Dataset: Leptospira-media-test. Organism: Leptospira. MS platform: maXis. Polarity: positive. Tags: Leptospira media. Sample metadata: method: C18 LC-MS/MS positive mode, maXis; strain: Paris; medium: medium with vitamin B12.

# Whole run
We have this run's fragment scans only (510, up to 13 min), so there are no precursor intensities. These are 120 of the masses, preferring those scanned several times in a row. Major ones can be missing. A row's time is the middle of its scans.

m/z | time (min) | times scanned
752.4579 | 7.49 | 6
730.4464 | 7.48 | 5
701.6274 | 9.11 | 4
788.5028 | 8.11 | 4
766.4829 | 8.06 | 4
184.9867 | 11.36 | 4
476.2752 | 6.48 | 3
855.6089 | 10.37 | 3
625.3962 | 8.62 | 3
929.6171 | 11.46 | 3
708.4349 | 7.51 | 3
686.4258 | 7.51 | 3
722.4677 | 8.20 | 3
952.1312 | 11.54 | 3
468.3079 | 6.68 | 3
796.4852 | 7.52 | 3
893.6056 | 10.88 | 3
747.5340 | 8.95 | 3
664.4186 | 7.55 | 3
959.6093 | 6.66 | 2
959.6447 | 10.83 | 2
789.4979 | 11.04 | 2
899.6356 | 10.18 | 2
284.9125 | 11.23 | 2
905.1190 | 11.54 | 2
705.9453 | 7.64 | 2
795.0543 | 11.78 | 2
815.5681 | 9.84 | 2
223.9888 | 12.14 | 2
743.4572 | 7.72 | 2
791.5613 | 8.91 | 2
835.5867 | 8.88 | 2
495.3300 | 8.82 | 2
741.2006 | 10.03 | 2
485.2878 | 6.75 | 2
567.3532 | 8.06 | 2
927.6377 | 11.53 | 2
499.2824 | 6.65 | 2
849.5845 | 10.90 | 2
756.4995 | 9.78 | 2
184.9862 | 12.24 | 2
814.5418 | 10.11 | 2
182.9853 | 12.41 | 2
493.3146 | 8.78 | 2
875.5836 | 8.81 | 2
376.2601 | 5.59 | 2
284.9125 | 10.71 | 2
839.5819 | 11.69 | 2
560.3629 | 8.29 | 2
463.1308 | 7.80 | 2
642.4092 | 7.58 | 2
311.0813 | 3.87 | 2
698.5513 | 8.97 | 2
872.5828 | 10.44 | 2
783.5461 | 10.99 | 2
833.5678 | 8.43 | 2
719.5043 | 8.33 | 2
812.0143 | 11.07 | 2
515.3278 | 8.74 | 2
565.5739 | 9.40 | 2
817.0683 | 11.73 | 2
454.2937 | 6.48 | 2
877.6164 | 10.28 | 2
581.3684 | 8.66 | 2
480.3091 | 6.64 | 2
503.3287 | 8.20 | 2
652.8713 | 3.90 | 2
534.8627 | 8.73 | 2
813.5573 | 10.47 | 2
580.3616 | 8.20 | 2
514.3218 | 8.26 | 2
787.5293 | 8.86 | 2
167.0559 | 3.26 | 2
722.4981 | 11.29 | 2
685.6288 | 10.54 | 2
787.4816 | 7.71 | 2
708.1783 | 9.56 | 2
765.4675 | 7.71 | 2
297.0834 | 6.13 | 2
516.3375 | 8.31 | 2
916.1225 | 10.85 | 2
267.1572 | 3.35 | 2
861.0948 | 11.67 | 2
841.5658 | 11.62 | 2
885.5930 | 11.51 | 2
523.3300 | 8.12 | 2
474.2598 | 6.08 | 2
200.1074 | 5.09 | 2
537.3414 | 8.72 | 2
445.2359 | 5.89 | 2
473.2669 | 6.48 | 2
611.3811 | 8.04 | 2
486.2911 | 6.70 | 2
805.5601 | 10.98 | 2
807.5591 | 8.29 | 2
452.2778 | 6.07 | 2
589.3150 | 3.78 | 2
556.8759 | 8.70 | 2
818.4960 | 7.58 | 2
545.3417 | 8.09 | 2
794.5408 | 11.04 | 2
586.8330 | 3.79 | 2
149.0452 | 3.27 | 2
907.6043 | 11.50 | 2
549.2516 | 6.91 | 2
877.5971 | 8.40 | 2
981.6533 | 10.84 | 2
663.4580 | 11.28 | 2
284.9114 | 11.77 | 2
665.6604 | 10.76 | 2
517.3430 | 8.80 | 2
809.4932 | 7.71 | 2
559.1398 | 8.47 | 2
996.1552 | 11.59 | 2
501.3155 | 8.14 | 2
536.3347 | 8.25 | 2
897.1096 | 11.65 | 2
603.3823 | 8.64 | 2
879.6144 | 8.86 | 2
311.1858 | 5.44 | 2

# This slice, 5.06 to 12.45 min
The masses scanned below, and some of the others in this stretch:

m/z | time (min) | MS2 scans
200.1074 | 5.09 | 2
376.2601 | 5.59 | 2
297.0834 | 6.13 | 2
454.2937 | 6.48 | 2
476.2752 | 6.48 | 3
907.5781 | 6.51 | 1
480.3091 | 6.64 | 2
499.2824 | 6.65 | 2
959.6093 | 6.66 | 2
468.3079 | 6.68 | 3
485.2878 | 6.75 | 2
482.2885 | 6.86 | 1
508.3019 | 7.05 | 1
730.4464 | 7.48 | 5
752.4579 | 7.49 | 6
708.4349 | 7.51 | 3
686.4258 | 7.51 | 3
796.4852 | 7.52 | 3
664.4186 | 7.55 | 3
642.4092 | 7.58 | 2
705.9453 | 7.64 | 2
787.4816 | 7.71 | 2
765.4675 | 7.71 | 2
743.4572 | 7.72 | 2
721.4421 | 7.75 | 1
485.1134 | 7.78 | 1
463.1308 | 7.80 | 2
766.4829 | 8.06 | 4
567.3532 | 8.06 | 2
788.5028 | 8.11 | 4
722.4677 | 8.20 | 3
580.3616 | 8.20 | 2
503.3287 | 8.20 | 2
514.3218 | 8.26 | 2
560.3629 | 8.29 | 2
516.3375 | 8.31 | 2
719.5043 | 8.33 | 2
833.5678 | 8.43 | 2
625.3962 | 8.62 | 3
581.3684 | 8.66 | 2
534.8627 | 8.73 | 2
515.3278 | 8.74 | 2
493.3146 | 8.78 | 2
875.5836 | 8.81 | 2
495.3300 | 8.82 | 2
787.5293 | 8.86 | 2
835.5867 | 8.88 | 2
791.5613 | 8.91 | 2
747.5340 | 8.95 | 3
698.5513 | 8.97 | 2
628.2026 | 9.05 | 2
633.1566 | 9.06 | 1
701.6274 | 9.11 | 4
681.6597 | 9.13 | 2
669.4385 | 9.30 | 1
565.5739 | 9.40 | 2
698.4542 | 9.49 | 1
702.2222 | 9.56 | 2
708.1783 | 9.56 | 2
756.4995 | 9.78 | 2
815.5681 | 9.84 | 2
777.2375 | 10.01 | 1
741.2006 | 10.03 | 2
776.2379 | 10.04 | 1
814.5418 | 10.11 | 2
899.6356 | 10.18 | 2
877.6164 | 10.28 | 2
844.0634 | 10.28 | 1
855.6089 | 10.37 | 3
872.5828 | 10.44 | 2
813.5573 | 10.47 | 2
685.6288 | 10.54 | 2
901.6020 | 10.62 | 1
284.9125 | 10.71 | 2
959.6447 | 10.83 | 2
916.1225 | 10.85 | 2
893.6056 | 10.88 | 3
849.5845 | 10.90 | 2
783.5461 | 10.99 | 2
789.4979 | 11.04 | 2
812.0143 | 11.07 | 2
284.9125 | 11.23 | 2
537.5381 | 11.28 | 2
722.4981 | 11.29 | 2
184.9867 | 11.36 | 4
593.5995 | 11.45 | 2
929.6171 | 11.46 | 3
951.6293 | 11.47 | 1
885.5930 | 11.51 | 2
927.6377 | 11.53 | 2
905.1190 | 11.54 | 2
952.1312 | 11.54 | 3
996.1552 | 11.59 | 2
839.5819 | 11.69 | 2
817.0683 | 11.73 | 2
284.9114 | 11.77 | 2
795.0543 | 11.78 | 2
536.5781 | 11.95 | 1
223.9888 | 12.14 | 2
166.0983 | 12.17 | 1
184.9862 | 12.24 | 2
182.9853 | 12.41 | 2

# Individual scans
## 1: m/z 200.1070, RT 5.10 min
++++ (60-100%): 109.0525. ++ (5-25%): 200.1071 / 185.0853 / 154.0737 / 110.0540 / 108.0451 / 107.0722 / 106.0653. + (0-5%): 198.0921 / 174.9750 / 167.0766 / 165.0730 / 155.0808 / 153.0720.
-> C13H14NO+; most likely C13H13NO as [M+H]+. No structure assigned. (p = 0.99). Likely class: Benzene and substituted derivatives.
Peak formulas, by exact mass: m/z 200.1071 C13H14NO+ (precursor); m/z 109.0525 C6H7NO+•; m/z 108.0451 C6H6NO+ (C7H8 lost); m/z 106.0653 C7H8N+ (C6H6O lost)

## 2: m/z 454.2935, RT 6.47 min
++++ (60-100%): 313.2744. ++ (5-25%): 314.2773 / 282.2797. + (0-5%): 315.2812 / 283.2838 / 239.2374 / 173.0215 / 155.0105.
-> Lipid: LPE 16:0 (C21H44NO7P, [M+H]+). The spectrum gives chain length, not branching or attachment site.
Peak formulas, by exact mass: m/z 313.2744 C19H37O3+; m/z 282.2797 C18H36NO+; m/z 155.0105 C3H8O5P+

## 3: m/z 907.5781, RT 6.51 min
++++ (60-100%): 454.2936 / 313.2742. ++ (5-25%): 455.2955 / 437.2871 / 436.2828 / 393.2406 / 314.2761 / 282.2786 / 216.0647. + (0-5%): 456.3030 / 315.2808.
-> Comes out with scan 2, and together they fit one molecule, C21H44NO7P, as [M+H]+ there and [2M+H]+ here. That would make the ion C42H89N2O14P2+.
Peak formulas, by exact mass: m/z 313.2742 C19H37O3+; m/z 282.2786 C18H36NO+; m/z 216.0647 C12H10NO3+

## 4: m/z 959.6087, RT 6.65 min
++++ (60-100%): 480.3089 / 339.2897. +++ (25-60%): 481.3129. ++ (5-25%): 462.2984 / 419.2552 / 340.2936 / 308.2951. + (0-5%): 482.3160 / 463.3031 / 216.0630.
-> Composition C46H93N2O14P2+; not identified further. (p = 0.97). Likely class: Glycerophospholipids.
Peak formulas, by exact mass: m/z 339.2897 C21H39O3+; m/z 308.2951 C20H38NO+; m/z 216.0630 C5H15NO6P+

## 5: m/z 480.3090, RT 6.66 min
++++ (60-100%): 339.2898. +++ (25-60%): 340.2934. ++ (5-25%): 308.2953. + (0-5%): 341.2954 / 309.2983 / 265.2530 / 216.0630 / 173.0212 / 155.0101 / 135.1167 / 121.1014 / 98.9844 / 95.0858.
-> Level 3: LPE 18:1 | C23H46NO7P | [M+H]+.
Peak formulas, by exact mass: m/z 339.2898 C21H39O3+; m/z 308.2953 C20H38NO+

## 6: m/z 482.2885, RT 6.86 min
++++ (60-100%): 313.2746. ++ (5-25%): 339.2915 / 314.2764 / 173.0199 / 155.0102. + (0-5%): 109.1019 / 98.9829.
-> Composition C22H45NO8P+; not identified further. (p = 0.91). Likely class: Glycerophospholipids.
Peak formulas, by exact mass: m/z 313.2746 C19H37O3+; m/z 173.0199 C3H10O6P+; m/z 155.0102 C3H8O5P+

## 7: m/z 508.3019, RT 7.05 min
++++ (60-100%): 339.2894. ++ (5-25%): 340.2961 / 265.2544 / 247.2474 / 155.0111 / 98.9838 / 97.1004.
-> Composition C24H47NO8P+; not identified further. (p = 0.97). Likely class: Glycerophospholipids.
Peak formulas, by exact mass: m/z 339.2894 C21H39O3+; m/z 155.0111 C3H8O5P+; m/z 98.9838 H4O4P+; m/z 97.1004 C7H13+

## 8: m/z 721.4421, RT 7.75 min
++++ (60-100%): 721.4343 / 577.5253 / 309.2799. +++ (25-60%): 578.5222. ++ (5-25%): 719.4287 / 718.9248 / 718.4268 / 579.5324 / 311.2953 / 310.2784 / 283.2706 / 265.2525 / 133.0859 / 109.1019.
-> Low-mass fragments fit 109.1019 C8H13+.

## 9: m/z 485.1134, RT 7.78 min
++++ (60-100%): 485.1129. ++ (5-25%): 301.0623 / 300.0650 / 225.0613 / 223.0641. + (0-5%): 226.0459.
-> Composition C23H21F3N2NaO3S+; not identified further. Another ion of the same compound would help confirm this. (p = 0.90).
Peak formulas, by exact mass: m/z 485.1129 C23H21F3N2NaO3S+ (precursor); m/z 225.0613 C9H9F3N2Na+

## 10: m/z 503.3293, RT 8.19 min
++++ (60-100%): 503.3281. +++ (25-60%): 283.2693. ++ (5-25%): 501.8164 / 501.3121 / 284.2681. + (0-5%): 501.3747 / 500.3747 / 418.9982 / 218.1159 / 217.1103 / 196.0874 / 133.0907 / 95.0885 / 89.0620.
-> Tentative composition C30H48O4P+. This spectrum alone may not be enough to confirm it.

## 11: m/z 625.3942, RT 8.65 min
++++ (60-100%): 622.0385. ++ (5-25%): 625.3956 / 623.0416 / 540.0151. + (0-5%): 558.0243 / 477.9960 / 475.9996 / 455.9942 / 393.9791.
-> Tentative composition C34H57O10+. This spectrum alone may not be enough to confirm it. Some main peaks are unassigned, so the spectrum may be mixed.

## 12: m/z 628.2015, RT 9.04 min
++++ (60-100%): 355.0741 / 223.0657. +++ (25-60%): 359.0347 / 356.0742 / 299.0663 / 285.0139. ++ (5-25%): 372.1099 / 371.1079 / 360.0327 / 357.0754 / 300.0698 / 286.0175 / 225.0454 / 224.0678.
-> Reads as siloxane background ion. (p = 0.95)

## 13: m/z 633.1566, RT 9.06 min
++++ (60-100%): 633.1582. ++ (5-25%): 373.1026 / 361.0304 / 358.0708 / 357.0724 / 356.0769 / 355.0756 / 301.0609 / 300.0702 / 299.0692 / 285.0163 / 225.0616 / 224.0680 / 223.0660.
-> Candidate ion formulas, none certain: C28H29N2O15+, score 0.11.

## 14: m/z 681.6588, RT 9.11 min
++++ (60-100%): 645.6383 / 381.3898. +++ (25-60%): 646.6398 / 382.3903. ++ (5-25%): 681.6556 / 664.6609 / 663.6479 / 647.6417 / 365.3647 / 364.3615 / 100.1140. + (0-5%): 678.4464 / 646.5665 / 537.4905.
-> Losses from the precursor: H2O to 663.6479, 2 H2O to 645.6383.

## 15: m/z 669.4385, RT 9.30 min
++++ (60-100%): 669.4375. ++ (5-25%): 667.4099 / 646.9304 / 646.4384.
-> Tentative composition C40H61O8+. A better scan would help confirm this.

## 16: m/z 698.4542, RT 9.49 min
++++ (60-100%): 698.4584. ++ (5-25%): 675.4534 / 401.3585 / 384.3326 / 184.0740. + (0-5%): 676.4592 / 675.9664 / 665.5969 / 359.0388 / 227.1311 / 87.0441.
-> Reads as siloxane background ion. A better scan would help confirm this. (p = 0.93)

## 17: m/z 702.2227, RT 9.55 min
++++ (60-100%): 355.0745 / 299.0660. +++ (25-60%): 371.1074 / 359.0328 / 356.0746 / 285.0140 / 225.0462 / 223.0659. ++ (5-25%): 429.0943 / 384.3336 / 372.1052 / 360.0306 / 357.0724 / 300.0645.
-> Candidate ion formulas, none certain: C34H40NO13S+, score 0.12.

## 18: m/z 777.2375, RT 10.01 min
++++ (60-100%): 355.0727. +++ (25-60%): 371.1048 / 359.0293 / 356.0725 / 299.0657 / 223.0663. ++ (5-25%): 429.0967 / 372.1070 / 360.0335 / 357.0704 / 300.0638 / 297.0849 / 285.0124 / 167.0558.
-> Reads as siloxane background ion. (p = 0.95)

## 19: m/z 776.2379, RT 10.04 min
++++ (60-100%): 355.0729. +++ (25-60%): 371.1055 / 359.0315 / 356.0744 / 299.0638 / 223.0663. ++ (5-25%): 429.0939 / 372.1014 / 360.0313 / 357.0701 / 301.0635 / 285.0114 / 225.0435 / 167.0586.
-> Reads as siloxane background ion. (p = 0.95)

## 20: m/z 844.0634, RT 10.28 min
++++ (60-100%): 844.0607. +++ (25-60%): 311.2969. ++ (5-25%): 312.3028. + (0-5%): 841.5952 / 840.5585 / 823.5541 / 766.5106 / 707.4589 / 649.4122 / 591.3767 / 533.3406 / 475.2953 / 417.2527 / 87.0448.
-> Low-mass fragments fit 87.0448 C4H7O2+.

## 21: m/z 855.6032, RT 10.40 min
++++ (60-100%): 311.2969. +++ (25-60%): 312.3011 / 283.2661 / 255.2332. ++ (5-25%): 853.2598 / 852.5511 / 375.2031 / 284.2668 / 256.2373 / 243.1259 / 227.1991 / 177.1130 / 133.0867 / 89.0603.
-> Low-mass fragments fit 89.0603 C4H9O2+.

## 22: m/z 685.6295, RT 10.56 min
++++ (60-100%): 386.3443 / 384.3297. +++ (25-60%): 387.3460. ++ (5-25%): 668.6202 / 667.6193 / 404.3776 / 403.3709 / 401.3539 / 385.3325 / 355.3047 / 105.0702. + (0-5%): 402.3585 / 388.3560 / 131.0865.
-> Losses from the precursor: H2O to 667.6193. Low-mass fragments fit 105.0702 C8H9+.

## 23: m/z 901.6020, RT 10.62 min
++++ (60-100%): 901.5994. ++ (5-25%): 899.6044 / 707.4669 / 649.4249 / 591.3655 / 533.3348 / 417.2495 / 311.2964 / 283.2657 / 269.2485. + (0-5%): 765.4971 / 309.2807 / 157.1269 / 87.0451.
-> Unassigned.

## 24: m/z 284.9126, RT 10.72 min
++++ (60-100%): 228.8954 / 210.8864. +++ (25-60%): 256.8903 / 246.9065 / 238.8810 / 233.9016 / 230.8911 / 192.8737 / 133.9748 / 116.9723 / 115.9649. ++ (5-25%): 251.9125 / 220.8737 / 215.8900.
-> Reads as inorganic or metal-containing ion. (p = 0.80)

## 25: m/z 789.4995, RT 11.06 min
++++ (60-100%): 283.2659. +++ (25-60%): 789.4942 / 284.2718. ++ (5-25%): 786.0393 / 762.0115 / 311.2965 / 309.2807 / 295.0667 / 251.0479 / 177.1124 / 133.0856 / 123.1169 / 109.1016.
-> Low-mass fragments fit 123.1169 C9H15+, 109.1016 C8H13+.

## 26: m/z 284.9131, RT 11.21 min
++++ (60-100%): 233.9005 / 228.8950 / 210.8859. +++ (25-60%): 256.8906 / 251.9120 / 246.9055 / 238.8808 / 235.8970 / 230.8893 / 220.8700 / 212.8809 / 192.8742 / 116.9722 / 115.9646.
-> Reads as inorganic or metal-containing ion. (p = 0.80)

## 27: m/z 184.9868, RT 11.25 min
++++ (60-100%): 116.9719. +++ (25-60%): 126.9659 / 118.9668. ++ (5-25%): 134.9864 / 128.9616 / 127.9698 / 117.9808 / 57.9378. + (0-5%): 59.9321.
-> Reads as inorganic or metal-containing ion. (p = 0.80)

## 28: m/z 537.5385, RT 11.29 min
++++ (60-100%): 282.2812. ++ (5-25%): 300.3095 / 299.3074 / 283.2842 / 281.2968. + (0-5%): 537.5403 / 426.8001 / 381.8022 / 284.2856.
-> Tentative composition C34H69N2O2+. A better scan would help confirm this.

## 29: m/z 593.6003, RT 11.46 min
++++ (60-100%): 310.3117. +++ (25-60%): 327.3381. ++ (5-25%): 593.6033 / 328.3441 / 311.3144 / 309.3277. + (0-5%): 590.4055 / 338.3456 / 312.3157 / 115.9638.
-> [M+H]+ of C38H76N2O2; probably CCCCCCCCCCCCCCCCCC(=O)NCCNC(=O)CCCCCCCCCCCCCCCCC or a near isomer. (p = 0.75). Likely class: Fatty Acyls.
Peak formulas, by exact mass: m/z 593.6033 C38H77N2O2+ (precursor); m/z 327.3381 C20H43N2O+; m/z 310.3117 C20H40NO+; m/z 309.3277 C20H41N2+

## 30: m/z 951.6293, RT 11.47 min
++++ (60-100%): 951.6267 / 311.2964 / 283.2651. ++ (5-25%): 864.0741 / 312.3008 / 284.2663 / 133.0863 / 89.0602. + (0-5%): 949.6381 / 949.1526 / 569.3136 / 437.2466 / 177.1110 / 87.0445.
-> Low-mass fragments fit 89.0602 C4H9O2+.

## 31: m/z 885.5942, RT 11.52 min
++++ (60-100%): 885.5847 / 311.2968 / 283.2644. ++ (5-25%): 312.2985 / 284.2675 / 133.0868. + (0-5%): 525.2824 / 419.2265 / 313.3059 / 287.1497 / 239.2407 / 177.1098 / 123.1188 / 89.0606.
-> Low-mass fragments fit 89.0606 C4H9O2+.

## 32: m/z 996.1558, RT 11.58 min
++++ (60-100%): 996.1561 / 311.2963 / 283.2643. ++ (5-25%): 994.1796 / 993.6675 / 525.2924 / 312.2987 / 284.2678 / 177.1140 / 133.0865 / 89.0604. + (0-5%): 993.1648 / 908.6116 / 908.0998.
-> Low-mass fragments fit 89.0604 C4H9O2+.

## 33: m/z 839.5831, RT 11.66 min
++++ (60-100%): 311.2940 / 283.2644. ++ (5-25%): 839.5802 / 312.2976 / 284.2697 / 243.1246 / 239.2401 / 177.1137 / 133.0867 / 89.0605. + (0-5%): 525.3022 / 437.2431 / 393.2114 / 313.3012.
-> Low-mass fragments fit 89.0605 C4H9O2+.

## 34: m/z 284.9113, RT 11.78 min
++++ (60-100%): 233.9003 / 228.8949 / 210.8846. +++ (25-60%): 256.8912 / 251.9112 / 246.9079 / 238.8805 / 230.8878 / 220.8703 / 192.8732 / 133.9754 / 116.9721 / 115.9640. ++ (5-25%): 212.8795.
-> Reads as inorganic or metal-containing ion. (p = 0.80)

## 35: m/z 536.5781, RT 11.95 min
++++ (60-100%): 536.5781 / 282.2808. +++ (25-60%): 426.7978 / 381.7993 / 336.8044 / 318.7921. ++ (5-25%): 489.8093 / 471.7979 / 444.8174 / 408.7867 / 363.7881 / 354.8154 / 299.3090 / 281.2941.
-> Reads as inorganic or metal-containing ion. (p = 0.80)

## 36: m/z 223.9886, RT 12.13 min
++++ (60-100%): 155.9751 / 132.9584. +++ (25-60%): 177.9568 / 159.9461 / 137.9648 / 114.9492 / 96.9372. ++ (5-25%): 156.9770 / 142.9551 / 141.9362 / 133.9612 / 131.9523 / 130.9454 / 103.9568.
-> Reads as inorganic or metal-containing ion. (p = 0.80)

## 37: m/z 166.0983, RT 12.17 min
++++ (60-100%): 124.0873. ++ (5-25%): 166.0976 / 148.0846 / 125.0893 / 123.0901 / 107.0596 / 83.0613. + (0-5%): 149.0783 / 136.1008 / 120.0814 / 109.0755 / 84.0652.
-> C8H12N3O+; most likely C8H11N3O as [M+H]+. No structure assigned. (p = 0.94). Likely class: Organonitrogen compounds.
Peak formulas, by exact mass: m/z 166.0976 C8H12N3O+ (precursor); m/z 124.0873 C6H10N3+ (C2H2O lost); m/z 109.0755 C6H9N2+ (C2H3NO lost); m/z 107.0596 C6H7N2+ (C2H5NO lost); m/z 83.0613 C4H7N2+ (C4H5NO lost)
Possible structures for C8H11N3O [M+H]+ (probability): N-(4,6-dimethylpyrimidin-2-yl)acetamide, CC(=O)Nc1nc(C)cc(C)n1: 0.05; N-(2,5-dimethylpyrimidin-4-yl)acetamide, CC(=O)Nc1nc(C)ncc1C (in silico): 0.05; not listed: 0.90

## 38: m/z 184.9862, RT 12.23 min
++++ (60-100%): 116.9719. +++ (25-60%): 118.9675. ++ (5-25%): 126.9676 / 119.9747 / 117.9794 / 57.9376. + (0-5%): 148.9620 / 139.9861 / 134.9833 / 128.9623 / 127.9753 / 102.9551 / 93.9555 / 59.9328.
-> Reads as inorganic or metal-containing ion. (p = 0.80)

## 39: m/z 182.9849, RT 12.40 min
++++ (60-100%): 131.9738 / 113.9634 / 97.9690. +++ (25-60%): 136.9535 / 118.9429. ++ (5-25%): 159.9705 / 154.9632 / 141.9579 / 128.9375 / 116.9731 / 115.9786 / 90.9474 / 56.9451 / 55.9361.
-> Reads as inorganic or metal-containing ion. (p = 0.80)

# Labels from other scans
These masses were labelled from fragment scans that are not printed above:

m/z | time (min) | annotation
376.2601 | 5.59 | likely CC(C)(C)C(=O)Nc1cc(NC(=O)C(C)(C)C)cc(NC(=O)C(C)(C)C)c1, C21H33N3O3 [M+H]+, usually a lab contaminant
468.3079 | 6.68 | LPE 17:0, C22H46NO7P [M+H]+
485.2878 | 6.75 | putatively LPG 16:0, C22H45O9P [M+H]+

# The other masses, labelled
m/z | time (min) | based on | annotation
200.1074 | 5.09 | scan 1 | probably C13H13NO [M+H]+
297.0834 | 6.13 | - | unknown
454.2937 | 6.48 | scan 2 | LPE 16:0, C21H44NO7P [M+H]+
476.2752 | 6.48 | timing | probably [M+Na]+ of the molecule that gives 454.2937 (LPE 16:0)
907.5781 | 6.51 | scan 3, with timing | probably [2M+H]+ of the molecule that gives 454.2937 (LPE 16:0)
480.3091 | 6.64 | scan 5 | LPE 18:1, C23H46NO7P [M+H]+
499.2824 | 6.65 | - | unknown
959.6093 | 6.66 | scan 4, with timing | probably [2M+H]+ of the molecule that gives 480.3091 (LPE 18:1)
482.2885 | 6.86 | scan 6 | C22H45NO8P+
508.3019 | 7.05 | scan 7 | C24H47NO8P+
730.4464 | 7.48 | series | likely an ethoxylated polymer, in a series with steps of C2H4O
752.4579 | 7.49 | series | likely an ethoxylated polymer, in a series with steps of C2H4O
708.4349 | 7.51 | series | likely an ethoxylated polymer, in a series with steps of C2H4O
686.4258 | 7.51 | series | likely an ethoxylated polymer, in a series with steps of C2H4O
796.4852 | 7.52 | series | likely an ethoxylated polymer, in a series with steps of C2H4O
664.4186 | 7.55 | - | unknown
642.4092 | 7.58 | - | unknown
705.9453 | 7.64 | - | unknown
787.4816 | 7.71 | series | likely an ethoxylated polymer, in a series with steps of C2H4O
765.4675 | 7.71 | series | likely an ethoxylated polymer, in a series with steps of C2H4O
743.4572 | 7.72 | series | likely an ethoxylated polymer, in a series with steps of C2H4O
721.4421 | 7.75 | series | likely an ethoxylated polymer, in a series with steps of C2H4O
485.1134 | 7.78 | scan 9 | probably C23H21F3N2NaO3S+
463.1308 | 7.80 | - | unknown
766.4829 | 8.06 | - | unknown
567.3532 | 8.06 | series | likely an ethoxylated polymer, in a series with steps of C2H4O
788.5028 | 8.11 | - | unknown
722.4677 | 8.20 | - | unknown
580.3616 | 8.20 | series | likely an ethoxylated polymer, in a series with steps of C2H4O
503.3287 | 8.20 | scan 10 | tentatively C30H48O4P+
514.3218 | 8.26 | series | likely an ethoxylated polymer, in a series with steps of C2H4O
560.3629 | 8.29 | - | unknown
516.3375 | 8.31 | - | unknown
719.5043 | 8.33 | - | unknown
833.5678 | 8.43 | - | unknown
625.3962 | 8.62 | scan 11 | tentatively C34H57O10+ (the spectrum may be mixed), in a PEG-type series, so probably a contaminant
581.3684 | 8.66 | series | likely an ethoxylated polymer, in a series with steps of C2H4O
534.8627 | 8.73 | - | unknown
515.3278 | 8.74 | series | likely an ethoxylated polymer, in a series with steps of C2H4O
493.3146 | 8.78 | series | likely an ethoxylated polymer, in a series with steps of C2H4O
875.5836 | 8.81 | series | likely an ethoxylated polymer, in a series with steps of C2H4O
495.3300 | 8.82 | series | likely an ethoxylated polymer, in a series with steps of C2H4O
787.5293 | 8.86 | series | likely an ethoxylated polymer, in a series with steps of C2H4O
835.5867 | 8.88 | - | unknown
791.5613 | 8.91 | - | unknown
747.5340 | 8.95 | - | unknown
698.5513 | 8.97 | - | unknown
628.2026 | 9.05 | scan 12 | probably a siloxane background ion
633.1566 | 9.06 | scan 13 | unknown
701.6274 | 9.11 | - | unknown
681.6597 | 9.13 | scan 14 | unknown
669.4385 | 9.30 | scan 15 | tentatively C40H61O8+
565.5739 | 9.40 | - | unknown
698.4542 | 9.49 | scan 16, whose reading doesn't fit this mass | unknown
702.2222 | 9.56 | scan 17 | unknown
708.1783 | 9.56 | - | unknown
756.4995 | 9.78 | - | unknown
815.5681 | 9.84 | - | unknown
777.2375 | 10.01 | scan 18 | probably a siloxane background ion
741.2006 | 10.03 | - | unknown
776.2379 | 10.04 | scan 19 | probably a siloxane background ion
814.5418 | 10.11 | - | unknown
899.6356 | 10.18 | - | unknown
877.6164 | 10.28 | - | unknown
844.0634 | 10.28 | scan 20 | unknown
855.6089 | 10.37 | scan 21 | unknown
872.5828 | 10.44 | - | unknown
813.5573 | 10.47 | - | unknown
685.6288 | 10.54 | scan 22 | unknown
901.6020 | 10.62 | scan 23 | unknown
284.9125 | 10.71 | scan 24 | probably an inorganic or metal-containing ion
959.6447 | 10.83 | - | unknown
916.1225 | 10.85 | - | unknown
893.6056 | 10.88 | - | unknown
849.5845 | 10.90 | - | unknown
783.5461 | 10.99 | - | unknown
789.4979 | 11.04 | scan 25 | unknown
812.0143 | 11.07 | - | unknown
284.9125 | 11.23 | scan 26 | probably an inorganic or metal-containing ion
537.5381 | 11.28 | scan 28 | tentatively C34H69N2O2+
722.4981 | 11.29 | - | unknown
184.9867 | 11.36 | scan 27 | probably an inorganic or metal-containing ion
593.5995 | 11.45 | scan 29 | likely CCCCCCCCCCCCCCCCCC(=O)NCCNC(=O)CCCCCCCCCCCCCCCCC or an isomer, C38H76N2O2 [M+H]+, usually a lab contaminant
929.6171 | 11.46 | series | likely an ethoxylated polymer, in a series with steps of C2H4O
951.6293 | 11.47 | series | likely an ethoxylated polymer, in a series with steps of C2H4O
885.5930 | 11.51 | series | likely an ethoxylated polymer, in a series with steps of C2H4O
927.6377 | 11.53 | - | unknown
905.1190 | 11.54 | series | likely an ethoxylated polymer, in a series with steps of C2H4O
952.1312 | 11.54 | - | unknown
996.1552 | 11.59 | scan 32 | unknown
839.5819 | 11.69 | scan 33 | unknown
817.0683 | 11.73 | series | likely an ethoxylated polymer, in a series with steps of C2H4O
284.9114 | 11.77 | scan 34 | probably an inorganic or metal-containing ion
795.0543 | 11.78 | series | likely an ethoxylated polymer, in a series with steps of C2H4O
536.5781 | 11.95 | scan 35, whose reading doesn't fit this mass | unknown
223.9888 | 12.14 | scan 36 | probably an inorganic or metal-containing ion
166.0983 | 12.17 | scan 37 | probably C8H11N3O [M+H]+
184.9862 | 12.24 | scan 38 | probably an inorganic or metal-containing ion
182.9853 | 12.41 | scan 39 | probably an inorganic or metal-containing ion

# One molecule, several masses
- At 6.48 min, 3 masses probably come from one molecule, LPE 16:0 (C21H44NO7P): 454.2937 [M+H]+, 476.2752 [M+Na]+ and 907.5781 [2M+H]+.
- At 6.64 min, 2 masses probably come from one molecule, LPE 18:1 (C23H46NO7P): 480.3091 [M+H]+ and 959.6093 [2M+H]+.